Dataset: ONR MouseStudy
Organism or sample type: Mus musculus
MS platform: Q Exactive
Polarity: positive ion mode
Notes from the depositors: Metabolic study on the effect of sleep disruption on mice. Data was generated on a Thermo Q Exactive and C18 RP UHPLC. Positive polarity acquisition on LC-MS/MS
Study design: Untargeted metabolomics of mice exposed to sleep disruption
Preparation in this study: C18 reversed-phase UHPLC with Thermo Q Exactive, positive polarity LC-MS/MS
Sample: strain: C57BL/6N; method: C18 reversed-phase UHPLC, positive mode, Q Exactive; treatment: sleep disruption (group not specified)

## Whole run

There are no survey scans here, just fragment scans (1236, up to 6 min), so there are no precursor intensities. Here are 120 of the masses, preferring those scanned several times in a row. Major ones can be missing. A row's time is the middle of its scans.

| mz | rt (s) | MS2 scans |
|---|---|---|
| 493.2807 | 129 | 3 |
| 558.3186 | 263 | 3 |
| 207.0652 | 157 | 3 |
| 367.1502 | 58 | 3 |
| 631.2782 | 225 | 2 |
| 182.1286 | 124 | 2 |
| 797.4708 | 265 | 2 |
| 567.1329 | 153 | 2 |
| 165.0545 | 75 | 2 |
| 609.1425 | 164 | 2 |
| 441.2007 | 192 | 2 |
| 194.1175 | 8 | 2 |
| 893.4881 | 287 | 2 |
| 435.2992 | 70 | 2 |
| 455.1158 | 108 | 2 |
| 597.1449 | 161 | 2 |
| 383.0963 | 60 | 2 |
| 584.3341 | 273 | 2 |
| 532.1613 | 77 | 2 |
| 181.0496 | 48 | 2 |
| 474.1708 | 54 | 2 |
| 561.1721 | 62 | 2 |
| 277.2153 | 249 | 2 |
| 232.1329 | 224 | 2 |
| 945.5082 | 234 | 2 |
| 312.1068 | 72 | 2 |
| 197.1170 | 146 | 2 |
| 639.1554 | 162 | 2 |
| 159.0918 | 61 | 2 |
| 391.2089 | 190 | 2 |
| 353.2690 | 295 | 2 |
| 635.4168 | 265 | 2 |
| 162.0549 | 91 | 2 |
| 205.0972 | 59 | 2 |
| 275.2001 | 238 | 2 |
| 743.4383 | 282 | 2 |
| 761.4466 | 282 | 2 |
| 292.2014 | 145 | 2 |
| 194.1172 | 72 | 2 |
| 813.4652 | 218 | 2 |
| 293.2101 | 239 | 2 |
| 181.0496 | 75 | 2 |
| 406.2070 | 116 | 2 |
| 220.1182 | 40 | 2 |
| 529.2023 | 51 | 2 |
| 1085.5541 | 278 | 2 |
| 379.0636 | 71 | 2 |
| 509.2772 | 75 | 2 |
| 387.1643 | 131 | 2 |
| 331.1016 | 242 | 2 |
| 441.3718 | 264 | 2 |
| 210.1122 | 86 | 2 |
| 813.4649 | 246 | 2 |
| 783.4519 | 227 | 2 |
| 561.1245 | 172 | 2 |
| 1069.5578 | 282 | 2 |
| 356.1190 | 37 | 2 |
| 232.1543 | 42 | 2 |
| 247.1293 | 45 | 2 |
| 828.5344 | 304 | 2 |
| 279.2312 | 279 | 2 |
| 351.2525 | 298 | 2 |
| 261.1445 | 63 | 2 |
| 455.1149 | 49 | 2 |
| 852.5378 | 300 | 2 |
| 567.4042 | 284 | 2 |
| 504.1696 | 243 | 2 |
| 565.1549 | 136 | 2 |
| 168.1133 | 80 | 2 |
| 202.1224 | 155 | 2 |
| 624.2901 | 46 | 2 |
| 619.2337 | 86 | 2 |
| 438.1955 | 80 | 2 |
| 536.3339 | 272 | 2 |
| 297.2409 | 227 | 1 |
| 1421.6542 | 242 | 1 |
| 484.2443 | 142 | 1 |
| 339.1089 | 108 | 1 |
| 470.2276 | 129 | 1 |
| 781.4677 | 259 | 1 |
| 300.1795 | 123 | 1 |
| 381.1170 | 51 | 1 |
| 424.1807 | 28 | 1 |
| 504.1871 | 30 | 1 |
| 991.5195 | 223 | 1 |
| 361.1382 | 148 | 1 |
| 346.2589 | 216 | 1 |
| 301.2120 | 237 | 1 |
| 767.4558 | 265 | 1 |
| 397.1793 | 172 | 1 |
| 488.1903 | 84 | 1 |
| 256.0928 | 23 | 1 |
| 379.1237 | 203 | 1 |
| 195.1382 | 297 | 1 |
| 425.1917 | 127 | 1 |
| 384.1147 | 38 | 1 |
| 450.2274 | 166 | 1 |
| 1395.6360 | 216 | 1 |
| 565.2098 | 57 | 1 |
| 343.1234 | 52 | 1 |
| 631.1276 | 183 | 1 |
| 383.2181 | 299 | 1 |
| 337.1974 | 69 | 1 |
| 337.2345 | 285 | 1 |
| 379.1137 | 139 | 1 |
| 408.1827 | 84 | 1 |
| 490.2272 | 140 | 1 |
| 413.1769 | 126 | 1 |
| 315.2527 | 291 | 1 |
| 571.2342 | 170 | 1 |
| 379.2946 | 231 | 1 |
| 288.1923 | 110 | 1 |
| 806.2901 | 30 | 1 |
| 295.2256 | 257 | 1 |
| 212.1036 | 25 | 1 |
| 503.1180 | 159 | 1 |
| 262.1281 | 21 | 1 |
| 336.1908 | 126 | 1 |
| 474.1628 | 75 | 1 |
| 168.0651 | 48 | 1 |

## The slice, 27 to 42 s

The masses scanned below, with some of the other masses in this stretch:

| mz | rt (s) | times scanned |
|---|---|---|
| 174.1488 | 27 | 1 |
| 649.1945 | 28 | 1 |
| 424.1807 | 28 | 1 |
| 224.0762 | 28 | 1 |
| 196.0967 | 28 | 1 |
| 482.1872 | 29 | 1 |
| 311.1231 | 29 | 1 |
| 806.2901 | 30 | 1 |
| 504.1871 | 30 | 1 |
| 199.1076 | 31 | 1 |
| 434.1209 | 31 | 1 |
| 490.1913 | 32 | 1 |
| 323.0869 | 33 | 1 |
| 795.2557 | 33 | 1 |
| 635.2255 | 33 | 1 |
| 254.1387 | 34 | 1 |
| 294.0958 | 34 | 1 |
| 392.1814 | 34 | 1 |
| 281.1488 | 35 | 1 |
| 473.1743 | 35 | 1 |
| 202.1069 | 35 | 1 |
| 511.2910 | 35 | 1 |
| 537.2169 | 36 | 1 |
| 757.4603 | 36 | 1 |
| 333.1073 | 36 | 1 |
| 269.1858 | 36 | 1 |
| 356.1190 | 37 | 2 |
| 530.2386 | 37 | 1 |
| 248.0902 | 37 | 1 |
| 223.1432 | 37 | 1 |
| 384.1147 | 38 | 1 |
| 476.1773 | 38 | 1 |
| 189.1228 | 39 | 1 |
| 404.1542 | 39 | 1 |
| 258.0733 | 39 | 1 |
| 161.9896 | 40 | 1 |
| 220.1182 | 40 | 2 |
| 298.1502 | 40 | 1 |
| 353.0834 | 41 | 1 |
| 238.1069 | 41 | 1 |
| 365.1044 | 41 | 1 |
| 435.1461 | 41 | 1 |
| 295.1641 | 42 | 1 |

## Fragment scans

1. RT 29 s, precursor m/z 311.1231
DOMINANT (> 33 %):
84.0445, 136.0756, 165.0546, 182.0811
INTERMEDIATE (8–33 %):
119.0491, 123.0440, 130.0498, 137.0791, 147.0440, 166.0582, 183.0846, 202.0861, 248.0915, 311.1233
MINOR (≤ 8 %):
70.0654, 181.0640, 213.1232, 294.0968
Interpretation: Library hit: Glutamyltyrosine; C14H18N2O6; [M+H]+; NC(CCC(O)=NC(Cc1ccc(O)cc1)C(=O)O)C(=O)O. Belongs to Organic acids and derivatives > Carboxylic acids and derivatives.
Assigned peaks: 311.1233 = C14H19N2O6+ precursor; 294.0968 = C14H16NO6+; 248.0915 = C13H14NO4+; 202.0861 = C12H12NO2+; 182.0811 = C9H12NO3+; 165.0546 = C9H9O3+ (*C(Cc1ccc(O)cc1)C(=O)O); 147.0440 = C9H7O2+; 136.0756 = C8H10NO+ tyrosine immonium; 130.0498 = C5H8NO3+; 123.0440 = C7H7O2+; 119.0491 = C8H7O+; 84.0445 = C4H6NO+

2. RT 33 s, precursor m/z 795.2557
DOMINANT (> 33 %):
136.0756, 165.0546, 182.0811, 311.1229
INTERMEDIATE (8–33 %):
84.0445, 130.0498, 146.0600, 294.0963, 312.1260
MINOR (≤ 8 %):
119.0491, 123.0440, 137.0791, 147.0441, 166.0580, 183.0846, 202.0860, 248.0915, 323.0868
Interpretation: Fragments with one fitting formula: 130.0498 C5H8NO3+, 84.0445 C4H6NO+.

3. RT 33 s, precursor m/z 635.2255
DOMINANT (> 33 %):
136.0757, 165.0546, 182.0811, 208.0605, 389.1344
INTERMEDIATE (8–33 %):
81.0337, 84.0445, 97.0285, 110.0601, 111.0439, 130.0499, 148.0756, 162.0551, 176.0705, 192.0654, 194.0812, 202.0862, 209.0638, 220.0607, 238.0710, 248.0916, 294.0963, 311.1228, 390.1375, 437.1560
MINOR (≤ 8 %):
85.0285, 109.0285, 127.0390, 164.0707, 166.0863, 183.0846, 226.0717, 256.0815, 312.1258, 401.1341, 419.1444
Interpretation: Neutral losses: C12H20O10 to 311.1228. Fragments with one fitting formula: 130.0499 C5H8NO3+, 110.0601 C6H8NO+, 97.0285 C5H5O2+, 85.0285 C4H5O2+, 84.0445 C4H6NO+, 81.0337 C5H5O+.

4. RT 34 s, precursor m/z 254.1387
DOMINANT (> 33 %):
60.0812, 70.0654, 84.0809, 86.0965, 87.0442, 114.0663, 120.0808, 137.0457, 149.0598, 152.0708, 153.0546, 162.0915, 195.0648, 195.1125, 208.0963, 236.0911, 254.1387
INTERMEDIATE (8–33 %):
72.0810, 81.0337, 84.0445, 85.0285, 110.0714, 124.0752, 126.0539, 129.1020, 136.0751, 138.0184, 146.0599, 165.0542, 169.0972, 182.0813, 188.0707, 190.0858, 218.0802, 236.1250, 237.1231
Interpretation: Tentative composition C13H20NO4+.
Assigned peaks: 254.1387 = C13H20NO4+ precursor; 208.0963 = C11H14NO3+; 195.0648 = C10H11O4+; 190.0858 = C11H12NO2+; 188.0707 = C11H10NO2+; 182.0813 = C9H12NO3+; 165.0542 = C9H9O3+; 162.0915 = C10H12NO+; 153.0546 = C8H9O3+; 152.0708 = C8H10NO2+; 149.0598 = C9H9O2+; 138.0184 = C6H4NO3+; 136.0751 = C8H10NO+; 124.0752 = C7H10NO+; 120.0808 = C8H10N+; 87.0442 = C4H7O2+; 86.0965 = C5H12N+; 85.0285 = C4H5O2+; 84.0809 = C5H10N+; 84.0445 = C4H6NO+; 81.0337 = C5H5O+; 72.0810 = C4H10N+; 70.0654 = C4H8N+; 60.0812 = C3H10N+

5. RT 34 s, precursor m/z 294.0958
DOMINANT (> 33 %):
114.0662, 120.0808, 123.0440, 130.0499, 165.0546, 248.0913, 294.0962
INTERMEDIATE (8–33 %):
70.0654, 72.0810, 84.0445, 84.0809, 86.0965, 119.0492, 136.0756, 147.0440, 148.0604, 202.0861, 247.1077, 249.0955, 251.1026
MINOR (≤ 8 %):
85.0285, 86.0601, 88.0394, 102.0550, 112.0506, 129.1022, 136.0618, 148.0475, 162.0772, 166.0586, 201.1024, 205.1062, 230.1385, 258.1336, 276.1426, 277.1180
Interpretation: Comes out with scan 1, and together they fit one molecule, C14H18N2O6, as [M+H]+ there and [M+H-NH3]+ here. The ion is then C14H16NO6+.
Assigned peaks: 294.0962 = C14H16NO6+ precursor; 248.0913 = C13H14NO4+; 202.0861 = C12H12NO2+; 165.0546 = C9H9O3+; 148.0604 = C5H10NO4+; 147.0440 = C9H7O2+; 136.0756 = C8H10NO+; 130.0499 = C5H8NO3+; 123.0440 = C7H7O2+; 120.0808 = C8H10N+; 119.0492 = C8H7O+; 102.0550 = C4H8NO2+; 88.0394 = C3H6NO2+; 86.0601 = C4H8NO+; 85.0285 = C4H5O2+; 84.0809 = C5H10N+; 84.0445 = C4H6NO+; 72.0810 = C4H10N+; 70.0654 = C4H8N+

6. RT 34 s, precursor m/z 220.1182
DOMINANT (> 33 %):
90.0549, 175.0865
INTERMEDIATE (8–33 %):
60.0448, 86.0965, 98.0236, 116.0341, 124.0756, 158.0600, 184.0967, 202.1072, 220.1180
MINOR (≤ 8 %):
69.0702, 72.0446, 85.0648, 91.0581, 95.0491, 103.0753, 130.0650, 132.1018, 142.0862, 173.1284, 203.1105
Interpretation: Likely pantothenic acid, CC(C)(CO)C(O)C(=O)NCCC(=O)O (C9H17NO5, [M+H]+).
Candidates for C9H17NO5 [M+H]+, with the chance of each: 0.88 pantothenic acid, CC(C)(CO)C(O)C(=O)NCCC(=O)O; 0.12 none of these
Assigned peaks: 220.1180 = C9H18NO5+ precursor; 202.1072 = C9H16NO4+; 184.0967 = C9H14NO3+; 142.0862 = C7H12NO2+; 132.1018 = C6H14NO2+; 130.0650 = C9H8N+; 124.0756 = C7H10NO+; 116.0341 = C4H6NO3+ (*C(=O)NCCC(=O)O); 103.0753 = C5H11O2+ (*C(O)C(C)(C)CO); 98.0236 = C4H4NO2+; 90.0549 = C3H8NO2+; 86.0965 = C5H12N+; 85.0648 = C5H9O+; 72.0446 = C3H6NO+; 60.0448 = C2H6NO+

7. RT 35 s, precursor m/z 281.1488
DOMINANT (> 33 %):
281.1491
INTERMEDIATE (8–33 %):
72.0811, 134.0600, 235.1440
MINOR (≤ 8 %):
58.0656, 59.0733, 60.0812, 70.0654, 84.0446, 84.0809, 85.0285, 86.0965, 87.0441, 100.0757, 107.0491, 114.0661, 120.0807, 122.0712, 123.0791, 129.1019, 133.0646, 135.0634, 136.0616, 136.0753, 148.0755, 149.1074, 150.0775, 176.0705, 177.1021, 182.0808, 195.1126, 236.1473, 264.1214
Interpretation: The ion is C14H21N2O4+.
Assigned peaks: 281.1491 = C14H21N2O4+ precursor; 235.1440 = C13H19N2O2+; 195.1126 = C10H15N2O2+; 182.0808 = C9H12NO3+; 177.1021 = C10H13N2O+; 176.0705 = C10H10NO2+; 149.1074 = C9H13N2+; 148.0755 = C9H10NO+; 136.0753 = C8H10NO+; 134.0600 = C8H8NO+; 133.0646 = C9H9O+; 129.1019 = C6H13N2O+; 120.0807 = C8H10N+; 107.0491 = C7H7O+; 87.0441 = C4H7O2+; 86.0965 = C5H12N+; 85.0285 = C4H5O2+; 84.0809 = C5H10N+; 72.0811 = C4H10N+; 70.0654 = C4H8N+; 60.0812 = C3H10N+; 58.0656 = C3H8N+

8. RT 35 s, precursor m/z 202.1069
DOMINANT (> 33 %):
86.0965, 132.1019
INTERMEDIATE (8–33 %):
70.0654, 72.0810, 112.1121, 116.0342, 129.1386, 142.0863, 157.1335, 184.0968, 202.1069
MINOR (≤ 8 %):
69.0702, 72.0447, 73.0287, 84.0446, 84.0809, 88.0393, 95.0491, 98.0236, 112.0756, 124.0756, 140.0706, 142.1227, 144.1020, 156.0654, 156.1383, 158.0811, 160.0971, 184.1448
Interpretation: Comes out with scan 6, and together they fit one molecule, C9H17NO5, as [M+H]+ there and [M+H-H2O]+ here. So this ion is probably C9H16NO4+.
Assigned peaks: 202.1069 = C9H16NO4+ precursor; 184.0968 = C9H14NO3+; 158.0811 = C7H12NO3+; 142.0863 = C7H12NO2+; 132.1019 = C6H14NO2+; 124.0756 = C7H10NO+; 116.0342 = C4H6NO3+; 112.1121 = C7H14N+; 112.0756 = C6H10NO+; 98.0236 = C4H4NO2+; 95.0491 = C6H7O+; 88.0393 = C3H6NO2+; 86.0965 = C5H12N+; 84.0809 = C5H10N+; 84.0446 = C4H6NO+; 72.0810 = C4H10N+; 72.0447 = C3H6NO+; 70.0654 = C4H8N+; 69.0702 = C5H9+

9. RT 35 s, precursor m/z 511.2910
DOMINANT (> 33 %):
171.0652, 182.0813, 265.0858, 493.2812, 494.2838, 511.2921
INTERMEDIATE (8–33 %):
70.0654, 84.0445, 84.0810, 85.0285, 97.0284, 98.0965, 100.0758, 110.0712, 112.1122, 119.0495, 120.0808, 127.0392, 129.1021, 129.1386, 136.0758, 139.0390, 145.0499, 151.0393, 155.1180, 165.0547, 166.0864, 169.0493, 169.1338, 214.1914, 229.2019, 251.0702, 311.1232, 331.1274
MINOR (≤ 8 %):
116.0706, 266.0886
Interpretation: Ion C28H39N4O5+, likely [M+H]+ of C28H38N4O5; structure open. A better scan would help confirm this.
Assigned peaks: 511.2921 = C28H39N4O5+ precursor; 493.2812 = C28H37N4O4+; 331.1274 = C17H19N2O5+; 265.0858 = C17H13O3+; 251.0702 = C16H11O3+; 229.2019 = C11H25N4O+; 214.1914 = C11H24N3O+; 182.0813 = C9H12NO3+; 171.0652 = C8H11O4+; 169.1338 = C9H17N2O+; 169.0493 = C8H9O4+; 166.0864 = C9H12NO2+; 165.0547 = C9H9O3+; 155.1180 = C8H15N2O+; 151.0393 = C8H7O3+; 139.0390 = C7H7O3+; 136.0758 = C8H10NO+; 129.1386 = C7H17N2+; 129.1021 = C6H13N2O+; 127.0392 = C6H7O3+; 120.0808 = C8H10N+; 119.0495 = C8H7O+; 116.0706 = C5H10NO2+; 112.1122 = C7H14N+; 110.0712 = C5H8N3+; 100.0758 = C5H10NO+; 98.0965 = C6H12N+; 97.0284 = C5H5O2+; 85.0285 = C4H5O2+; 84.0810 = C5H10N+; 84.0445 = C4H6NO+; 70.0654 = C4H8N+

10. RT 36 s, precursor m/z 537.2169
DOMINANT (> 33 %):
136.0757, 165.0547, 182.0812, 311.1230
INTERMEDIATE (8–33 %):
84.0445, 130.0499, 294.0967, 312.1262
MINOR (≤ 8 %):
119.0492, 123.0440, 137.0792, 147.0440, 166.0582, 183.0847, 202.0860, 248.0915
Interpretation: Fragments with one fitting formula: 130.0499 C5H8NO3+, 84.0445 C4H6NO+.

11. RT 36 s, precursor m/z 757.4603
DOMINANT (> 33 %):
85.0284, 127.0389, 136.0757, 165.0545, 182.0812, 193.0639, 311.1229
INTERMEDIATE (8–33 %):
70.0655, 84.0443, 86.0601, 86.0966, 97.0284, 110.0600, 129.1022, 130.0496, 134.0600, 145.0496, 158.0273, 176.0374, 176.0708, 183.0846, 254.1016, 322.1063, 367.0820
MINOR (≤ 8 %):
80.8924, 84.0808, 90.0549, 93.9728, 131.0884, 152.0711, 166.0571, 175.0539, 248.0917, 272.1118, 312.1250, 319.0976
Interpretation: Fragments with one fitting formula: 152.0711 C8H10NO2+, 130.0496 C5H8NO3+, 90.0549 C3H8NO2+, 86.0966 C5H12N+, 86.0601 C4H8NO+, 85.0284 C4H5O2+, 84.0808 C5H10N+, 84.0443 C4H6NO+, 70.0655 C4H8N+.

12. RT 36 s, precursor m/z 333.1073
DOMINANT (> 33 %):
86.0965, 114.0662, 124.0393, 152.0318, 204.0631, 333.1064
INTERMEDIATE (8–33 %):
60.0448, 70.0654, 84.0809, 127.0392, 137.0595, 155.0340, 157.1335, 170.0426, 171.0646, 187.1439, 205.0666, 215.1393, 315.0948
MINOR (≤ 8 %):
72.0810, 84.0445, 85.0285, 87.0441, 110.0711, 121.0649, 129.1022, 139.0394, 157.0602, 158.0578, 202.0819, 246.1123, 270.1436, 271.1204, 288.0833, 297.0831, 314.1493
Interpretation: Fragments with one fitting formula: 127.0392 C6H7O3+, 121.0649 C8H9O+, 87.0441 C4H7O2+, 86.0965 C5H12N+, 85.0285 C4H5O2+, 84.0809 C5H10N+, 84.0445 C4H6NO+, 72.0810 C4H10N+, 70.0654 C4H8N+, 60.0448 C2H6NO+. Often a marker: 86.0965 (leucine or isoleucine immonium); isomers are possible.

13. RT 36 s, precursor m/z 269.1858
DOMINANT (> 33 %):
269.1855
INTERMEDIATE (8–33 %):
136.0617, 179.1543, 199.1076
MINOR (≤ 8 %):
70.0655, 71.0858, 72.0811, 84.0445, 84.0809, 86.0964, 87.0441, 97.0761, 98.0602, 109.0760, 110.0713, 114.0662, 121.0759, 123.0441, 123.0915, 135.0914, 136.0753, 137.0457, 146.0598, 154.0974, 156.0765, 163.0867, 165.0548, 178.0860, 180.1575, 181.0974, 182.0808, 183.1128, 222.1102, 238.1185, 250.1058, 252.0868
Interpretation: Fragments with one fitting formula: 135.0914 C8H11N2+, 123.0915 C7H11N2+, 121.0759 C7H9N2+, 109.0760 C6H9N2+, 98.0602 C5H8NO+, 97.0761 C5H9N2+, 87.0441 C4H7O2+, 86.0964 C5H12N+, 84.0809 C5H10N+, 84.0445 C4H6NO+, 72.0811 C4H10N+, 71.0858 C5H11+, 70.0655 C4H8N+. Often a marker: 70.0655 (proline immonium); isomers are possible.

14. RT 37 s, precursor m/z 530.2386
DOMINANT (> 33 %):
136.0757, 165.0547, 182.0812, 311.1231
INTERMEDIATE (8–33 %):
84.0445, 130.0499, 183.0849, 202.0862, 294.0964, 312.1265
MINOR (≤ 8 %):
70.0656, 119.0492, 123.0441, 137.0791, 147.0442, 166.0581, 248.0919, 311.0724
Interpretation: Fragments with one fitting formula: 130.0499 C5H8NO3+, 84.0445 C4H6NO+. Often a marker: 84.0445 (glutamate or glutamine fragment); isomers are possible.

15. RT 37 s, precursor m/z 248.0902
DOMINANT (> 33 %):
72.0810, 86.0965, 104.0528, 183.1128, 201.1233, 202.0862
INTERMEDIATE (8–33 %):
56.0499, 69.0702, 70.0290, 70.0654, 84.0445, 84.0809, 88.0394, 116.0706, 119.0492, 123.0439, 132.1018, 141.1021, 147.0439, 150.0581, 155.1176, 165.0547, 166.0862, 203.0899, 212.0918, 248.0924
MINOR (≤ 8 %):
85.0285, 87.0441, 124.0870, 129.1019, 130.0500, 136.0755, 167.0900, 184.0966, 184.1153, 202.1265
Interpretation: Tentative composition C11H15NNaO4+. This ion alone may not settle the call.

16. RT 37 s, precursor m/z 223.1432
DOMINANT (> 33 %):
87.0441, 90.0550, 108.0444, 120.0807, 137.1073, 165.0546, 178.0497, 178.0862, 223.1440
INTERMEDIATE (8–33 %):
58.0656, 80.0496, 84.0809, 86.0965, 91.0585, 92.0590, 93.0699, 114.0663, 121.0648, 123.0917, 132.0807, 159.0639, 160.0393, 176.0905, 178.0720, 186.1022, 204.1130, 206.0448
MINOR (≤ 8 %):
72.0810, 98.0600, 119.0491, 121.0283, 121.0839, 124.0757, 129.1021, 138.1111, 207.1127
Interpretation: Tentative composition C12H19N2O2+. A better scan would help confirm this.
Assigned peaks: 223.1440 = C12H19N2O2+ precursor; 207.1127 = C11H15N2O2+; 178.0862 = C10H12NO2+; 137.1073 = C8H13N2+; 132.0807 = C9H10N+; 129.1021 = C6H13N2O+; 124.0757 = C7H10NO+; 123.0917 = C7H11N2+; 121.0648 = C8H9O+; 121.0283 = C7H5O2+; 120.0807 = C8H10N+; 119.0491 = C8H7O+; 108.0444 = C6H6NO+; 98.0600 = C5H8NO+; 93.0699 = C7H9+; 90.0550 = C3H8NO2+; 87.0441 = C4H7O2+; 86.0965 = C5H12N+; 84.0809 = C5H10N+; 80.0496 = C5H6N+; 72.0810 = C4H10N+; 58.0656 = C3H8N+

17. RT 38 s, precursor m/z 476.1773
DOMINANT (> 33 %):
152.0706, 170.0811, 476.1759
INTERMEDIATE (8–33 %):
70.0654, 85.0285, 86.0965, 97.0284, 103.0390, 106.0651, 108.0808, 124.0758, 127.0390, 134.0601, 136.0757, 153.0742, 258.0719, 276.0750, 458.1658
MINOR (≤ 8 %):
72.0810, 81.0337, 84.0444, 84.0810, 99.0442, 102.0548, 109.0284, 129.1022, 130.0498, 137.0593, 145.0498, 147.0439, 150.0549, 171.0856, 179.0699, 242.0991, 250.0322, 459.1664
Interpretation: Tentatively Cc1ncc(COC2OC(COC(=O)CC(C)(O)CC(=O)O)C(O)C(O)C2O)c(CO)c1O or a related isomer (C20H29NO12, [M+H]+).
Candidates for C20H29NO12 [M+H]+, with the chance of each: 0.23 Cc1ncc(COC2OC(COC(=O)CC(C)(O)CC(=O)O)C(O)C(O)C2O)c(CO)c1O; 0.77 none of these
Assigned peaks: 476.1759 = C20H30NO12+ precursor; 458.1658 = C20H28NO11+; 258.0719 = C11H14O7+•; 179.0699 = C10H11O3+; 170.0811 = C8H12NO3+; 152.0706 = C8H10NO2+; 147.0439 = C9H7O2+; 145.0498 = C6H9O4+; 137.0593 = C8H9O2+; 136.0757 = C8H10NO+; 134.0601 = C8H8NO+; 127.0390 = C6H7O3+; 124.0758 = C7H10NO+; 109.0284 = C6H5O2+; 108.0808 = C7H10N+; 106.0651 = C7H8N+; 103.0390 = C4H7O3+; 99.0442 = C5H7O2+; 97.0284 = C5H5O2+; 86.0965 = C5H12N+; 85.0285 = C4H5O2+; 84.0810 = C5H10N+; 84.0444 = C4H6NO+; 81.0337 = C5H5O+; 72.0810 = C4H10N+; 70.0654 = C4H8N+

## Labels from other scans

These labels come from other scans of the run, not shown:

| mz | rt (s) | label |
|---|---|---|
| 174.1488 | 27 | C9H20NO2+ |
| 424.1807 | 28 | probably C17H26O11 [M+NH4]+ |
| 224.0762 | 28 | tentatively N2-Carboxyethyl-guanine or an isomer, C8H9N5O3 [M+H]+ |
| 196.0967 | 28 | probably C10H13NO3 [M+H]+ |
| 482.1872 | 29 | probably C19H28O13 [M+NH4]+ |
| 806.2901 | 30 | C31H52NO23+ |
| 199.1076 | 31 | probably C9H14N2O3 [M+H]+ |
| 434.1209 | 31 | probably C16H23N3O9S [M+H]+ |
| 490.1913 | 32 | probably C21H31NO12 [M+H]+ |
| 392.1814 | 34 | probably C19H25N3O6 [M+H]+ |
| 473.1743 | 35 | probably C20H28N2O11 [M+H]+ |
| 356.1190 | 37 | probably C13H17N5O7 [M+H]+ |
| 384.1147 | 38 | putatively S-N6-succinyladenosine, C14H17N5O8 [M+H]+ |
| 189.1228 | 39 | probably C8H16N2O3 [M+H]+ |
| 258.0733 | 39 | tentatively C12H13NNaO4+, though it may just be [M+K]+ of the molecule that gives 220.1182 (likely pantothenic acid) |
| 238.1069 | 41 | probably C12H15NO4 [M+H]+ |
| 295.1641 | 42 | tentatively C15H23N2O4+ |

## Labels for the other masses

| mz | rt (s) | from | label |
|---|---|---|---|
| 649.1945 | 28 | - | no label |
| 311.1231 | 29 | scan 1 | putatively Glutamyltyrosine, C14H18N2O6 [M+H]+ |
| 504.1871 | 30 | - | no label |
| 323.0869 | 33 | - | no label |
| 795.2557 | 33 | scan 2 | no label |
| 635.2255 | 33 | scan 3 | no label |
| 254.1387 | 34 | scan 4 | tentatively C13H20NO4+ |
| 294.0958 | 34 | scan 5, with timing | probably [M+H-NH3]+ of the molecule that gives 311.1231 (putatively Glutamyltyrosine) |
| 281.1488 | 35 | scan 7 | C14H21N2O4+ |
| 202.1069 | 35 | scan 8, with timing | probably [M+H-H2O]+ of the molecule that gives 220.1182 (likely pantothenic acid) |
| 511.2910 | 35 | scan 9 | probably C28H38N4O5 [M+H]+ |
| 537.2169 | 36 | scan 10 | no label |
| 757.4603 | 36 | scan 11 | no label |
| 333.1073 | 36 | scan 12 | no label |
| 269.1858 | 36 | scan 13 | no label |
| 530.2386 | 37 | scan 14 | no label |
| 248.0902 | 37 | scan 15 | tentatively C11H15NNaO4+ |
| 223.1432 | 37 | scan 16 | tentatively C12H19N2O2+ |
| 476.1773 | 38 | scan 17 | tentatively Cc1ncc(COC2OC(COC(=O)CC(C)(O)CC(=O)O)C(O)C(O)C2O)c(CO)c1O or an isomer, C20H29NO12 [M+H]+ |
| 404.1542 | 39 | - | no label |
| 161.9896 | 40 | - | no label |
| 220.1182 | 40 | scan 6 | likely pantothenic acid, C9H17NO5 [M+H]+ |
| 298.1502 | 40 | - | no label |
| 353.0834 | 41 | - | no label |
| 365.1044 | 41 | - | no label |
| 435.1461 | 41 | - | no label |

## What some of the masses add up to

- At 29 s, 2 masses probably come from one molecule, putatively Glutamyltyrosine (C14H18N2O6): 311.1231 [M+H]+ and 294.0958 [M+H-NH3]+.
- At 40 s, 2 masses probably come from one molecule, likely pantothenic acid (C9H17NO5): 220.1182 [M+H]+ and 202.1069 [M+H-H2O]+.